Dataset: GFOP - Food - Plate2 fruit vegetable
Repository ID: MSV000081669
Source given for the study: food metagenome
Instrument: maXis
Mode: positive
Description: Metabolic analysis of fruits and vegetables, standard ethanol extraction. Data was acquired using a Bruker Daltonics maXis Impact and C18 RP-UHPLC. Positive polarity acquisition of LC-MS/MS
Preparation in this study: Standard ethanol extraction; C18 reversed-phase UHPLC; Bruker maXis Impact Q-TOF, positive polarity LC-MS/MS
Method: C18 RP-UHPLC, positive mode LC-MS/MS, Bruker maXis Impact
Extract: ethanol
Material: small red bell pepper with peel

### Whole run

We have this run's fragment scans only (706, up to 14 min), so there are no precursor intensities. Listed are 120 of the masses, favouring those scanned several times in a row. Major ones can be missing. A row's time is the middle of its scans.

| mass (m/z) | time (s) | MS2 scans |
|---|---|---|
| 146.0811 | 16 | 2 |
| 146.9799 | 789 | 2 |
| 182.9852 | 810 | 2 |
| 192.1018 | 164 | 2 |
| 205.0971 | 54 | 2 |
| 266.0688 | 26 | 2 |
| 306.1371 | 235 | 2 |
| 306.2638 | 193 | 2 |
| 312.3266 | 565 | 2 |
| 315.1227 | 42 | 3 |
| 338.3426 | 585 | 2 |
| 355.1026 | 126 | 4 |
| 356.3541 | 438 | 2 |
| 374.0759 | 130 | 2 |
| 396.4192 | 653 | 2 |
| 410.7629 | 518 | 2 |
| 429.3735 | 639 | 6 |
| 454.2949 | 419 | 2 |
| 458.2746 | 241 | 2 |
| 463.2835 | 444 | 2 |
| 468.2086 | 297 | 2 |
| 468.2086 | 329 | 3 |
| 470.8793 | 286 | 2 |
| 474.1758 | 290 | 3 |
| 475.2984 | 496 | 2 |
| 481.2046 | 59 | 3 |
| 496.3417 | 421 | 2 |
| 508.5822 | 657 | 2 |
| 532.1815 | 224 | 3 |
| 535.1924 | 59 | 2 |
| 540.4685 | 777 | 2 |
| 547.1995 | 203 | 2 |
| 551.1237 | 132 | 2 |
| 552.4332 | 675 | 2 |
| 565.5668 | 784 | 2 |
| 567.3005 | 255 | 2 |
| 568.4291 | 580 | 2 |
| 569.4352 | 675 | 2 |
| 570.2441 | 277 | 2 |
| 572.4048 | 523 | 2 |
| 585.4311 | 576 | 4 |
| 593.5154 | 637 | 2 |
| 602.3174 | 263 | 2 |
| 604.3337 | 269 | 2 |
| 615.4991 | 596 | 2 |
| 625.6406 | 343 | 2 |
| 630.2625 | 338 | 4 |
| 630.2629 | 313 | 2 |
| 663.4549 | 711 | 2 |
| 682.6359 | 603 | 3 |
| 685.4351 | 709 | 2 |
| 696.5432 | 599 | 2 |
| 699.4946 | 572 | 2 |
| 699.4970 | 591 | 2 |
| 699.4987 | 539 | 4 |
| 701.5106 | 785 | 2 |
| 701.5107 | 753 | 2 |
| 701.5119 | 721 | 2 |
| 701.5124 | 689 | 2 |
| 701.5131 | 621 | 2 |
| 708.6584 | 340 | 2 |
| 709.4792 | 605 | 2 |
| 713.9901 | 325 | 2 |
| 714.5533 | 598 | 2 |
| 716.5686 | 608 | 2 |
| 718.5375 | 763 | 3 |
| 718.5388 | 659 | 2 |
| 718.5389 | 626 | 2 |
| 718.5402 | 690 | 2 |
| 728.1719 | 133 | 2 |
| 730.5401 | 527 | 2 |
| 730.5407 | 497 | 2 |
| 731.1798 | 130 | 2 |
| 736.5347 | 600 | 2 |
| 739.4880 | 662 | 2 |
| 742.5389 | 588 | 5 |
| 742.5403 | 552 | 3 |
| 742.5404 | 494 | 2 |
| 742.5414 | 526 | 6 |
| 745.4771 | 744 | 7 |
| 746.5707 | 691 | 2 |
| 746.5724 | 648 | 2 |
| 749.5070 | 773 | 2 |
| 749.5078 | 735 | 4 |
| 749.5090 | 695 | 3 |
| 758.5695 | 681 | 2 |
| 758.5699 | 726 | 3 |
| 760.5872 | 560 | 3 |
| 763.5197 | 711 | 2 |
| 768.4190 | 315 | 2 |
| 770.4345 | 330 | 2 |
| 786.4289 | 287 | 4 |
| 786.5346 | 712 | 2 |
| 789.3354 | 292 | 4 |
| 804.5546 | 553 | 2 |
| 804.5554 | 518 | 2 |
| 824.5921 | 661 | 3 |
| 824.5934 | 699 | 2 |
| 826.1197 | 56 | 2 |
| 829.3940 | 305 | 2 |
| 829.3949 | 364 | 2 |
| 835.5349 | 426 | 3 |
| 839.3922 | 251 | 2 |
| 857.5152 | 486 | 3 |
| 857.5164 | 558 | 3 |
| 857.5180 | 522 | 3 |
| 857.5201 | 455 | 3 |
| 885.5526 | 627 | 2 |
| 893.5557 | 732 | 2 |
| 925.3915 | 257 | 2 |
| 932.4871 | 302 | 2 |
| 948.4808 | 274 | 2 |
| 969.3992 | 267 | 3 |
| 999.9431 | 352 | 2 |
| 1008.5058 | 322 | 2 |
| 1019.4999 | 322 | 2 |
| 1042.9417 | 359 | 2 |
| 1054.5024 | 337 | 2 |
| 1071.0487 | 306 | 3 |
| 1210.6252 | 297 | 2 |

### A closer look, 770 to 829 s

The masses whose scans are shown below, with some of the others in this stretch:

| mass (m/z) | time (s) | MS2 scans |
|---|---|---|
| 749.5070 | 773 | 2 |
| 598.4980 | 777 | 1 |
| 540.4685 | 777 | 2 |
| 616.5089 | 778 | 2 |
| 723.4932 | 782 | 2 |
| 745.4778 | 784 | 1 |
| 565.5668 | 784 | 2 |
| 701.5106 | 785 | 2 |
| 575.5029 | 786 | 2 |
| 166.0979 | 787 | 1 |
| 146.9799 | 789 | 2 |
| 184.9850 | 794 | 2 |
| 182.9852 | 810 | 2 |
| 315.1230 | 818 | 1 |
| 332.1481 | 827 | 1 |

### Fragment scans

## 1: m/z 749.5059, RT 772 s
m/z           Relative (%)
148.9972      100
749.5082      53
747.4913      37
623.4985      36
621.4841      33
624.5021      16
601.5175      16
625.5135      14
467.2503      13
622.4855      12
C41H75NaO8P+; most likely C41H75O8P as [M+Na]+. No structure assigned. Confidence 0.96. Likely class: Glycerophospholipids.

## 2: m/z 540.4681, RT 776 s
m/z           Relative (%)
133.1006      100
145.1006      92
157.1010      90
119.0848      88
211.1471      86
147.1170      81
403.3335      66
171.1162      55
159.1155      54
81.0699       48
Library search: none. No confident formula. Small ions: 157.1010 C12H13+, 147.1170 C11H15+, 81.0699 C6H9+.

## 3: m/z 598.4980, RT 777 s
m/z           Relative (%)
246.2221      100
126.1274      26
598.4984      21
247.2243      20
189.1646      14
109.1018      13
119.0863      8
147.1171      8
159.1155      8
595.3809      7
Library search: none. No confident formula. Small ions: 147.1171 C11H15+, 126.1274 C8H16N+, 119.0863 C9H11+, 109.1018 C8H13+.

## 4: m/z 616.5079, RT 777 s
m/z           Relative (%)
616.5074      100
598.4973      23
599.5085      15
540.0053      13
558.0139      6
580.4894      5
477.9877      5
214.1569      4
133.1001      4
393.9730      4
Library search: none. No confident formula. Precursor loses H2O to 598.4973, 2 H2O to 580.4894.

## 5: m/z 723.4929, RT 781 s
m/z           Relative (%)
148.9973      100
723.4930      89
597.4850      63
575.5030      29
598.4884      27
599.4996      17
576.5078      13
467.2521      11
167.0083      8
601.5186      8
Tentatively CCCCCC=CCC=CCCCCCCCC(=O)OCC(COP(=O)(O)OCC)OC(=O)CCCCCCCCCCCCCCC or a related isomer (C39H73O8P, [M+Na]+). Confidence 0.53.

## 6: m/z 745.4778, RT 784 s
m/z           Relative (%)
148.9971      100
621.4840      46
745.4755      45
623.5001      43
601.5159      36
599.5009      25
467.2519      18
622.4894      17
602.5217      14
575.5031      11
C41H71NaO8P+; most likely C41H71O8P as [M+Na]+. No structure assigned. Another ion of the same compound would help confirm this. Confidence 0.87.

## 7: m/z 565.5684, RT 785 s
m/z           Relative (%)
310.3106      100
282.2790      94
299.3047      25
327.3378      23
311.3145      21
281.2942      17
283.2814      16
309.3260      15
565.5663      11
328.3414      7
C36H73N2O2+; most likely C36H72N2O2 as [M+H]+. No structure assigned. Confidence 0.99.
Candidates for C36H72N2O2 [M+H]+, with the chance of each: 0.61 N-[2-(hexadecanoylamino)ethyl]octadecanamide, CCCCCCCCCCCCCCCCCC(=O)NCCNC(=O)CCCCCCCCCCCCCCC; 0.39 something else

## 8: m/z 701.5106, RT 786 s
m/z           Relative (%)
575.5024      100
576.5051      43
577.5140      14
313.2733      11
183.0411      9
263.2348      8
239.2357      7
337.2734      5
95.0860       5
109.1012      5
Tentatively 1-palmitoyl-2-linoleoyl-glycero-3-phosphoethanol, CCCCCC=CCC=CCCCCCCCC(=O)OC(COC(=O)CCCCCCCCCCCCCCC)COP(=O)(O)OCC or a related isomer (C39H73O8P, [M+H]+). Confidence 0.56.

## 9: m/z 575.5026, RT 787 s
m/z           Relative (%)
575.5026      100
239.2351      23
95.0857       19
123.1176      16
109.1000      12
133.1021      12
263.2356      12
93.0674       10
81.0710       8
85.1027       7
The ion is C37H67O4+. Confidence 0.99. Likely class: Glycerolipids.

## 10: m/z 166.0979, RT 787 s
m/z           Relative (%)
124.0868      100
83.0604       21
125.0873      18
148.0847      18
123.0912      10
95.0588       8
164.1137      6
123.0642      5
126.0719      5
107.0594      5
C8H12N3O+; most likely C8H11N3O as [M+H]+. No structure assigned. A better scan would help confirm this. Confidence 0.87.

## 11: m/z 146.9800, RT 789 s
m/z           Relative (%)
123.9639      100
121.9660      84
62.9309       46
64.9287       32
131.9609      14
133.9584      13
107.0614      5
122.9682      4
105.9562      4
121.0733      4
Reads as inorganic or metal-containing ion. Confidence 0.80.

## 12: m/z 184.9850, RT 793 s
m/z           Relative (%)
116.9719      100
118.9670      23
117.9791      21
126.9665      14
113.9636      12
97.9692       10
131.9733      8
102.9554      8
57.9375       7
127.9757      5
Reads as inorganic or metal-containing ion. Confidence 0.80.

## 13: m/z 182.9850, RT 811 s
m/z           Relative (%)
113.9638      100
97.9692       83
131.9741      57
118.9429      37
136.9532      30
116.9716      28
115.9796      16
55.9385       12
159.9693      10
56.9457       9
Reads as inorganic or metal-containing ion. Confidence 0.80.

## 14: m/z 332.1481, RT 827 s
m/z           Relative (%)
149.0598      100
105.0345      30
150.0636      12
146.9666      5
[M+NH4]+ of C18H18O5; probably Diethylene glycol dibenzoate, O=C(OCCOCCOC(=O)c1ccccc1)c1ccccc1 or a near isomer. Confidence 0.89.
Candidates for C18H18O5 [M+NH4]+, with the chance of each: 0.49 Diethylene glycol dibenzoate, O=C(OCCOCCOC(=O)c1ccccc1)c1ccccc1; 0.51 something else

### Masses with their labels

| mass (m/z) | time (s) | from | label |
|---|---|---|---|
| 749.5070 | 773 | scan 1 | probably C41H75O8P [M+Na]+ |
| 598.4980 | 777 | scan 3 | not assigned |
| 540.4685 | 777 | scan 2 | not assigned |
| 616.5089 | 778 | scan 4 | not assigned |
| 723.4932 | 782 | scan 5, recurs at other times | tentatively CCCCCC=CCC=CCCCCCCCC(=O)OCC(COP(=O)(O)OCC)OC(=O)CCCCCCCCCCCCCCC or an isomer, C39H73O8P [M+Na]+ (perhaps background, or a peak's tail) |
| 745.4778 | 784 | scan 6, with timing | probably C41H71O8P [M+Na]+, though it may just be [M+2Na-H]+ of the molecule that gives 701.5106 (C39H73O8P) |
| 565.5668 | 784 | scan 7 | probably C36H72N2O2 [M+H]+ |
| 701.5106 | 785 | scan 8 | tentatively 1-palmitoyl-2-linoleoyl-glycero-3-phosphoethanol or an isomer, C39H73O8P [M+H]+ |
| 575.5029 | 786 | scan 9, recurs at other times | C37H67O4+ (perhaps background, or a peak's tail) |
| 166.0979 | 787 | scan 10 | probably C8H11N3O [M+H]+ |
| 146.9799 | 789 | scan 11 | probably an inorganic or metal-containing ion |
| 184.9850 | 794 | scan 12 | probably an inorganic or metal-containing ion |
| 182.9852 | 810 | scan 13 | probably an inorganic or metal-containing ion |
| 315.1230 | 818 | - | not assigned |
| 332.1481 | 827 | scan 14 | likely Diethylene glycol dibenzoate or an isomer, C18H18O5 [M+NH4]+, usually a lab contaminant |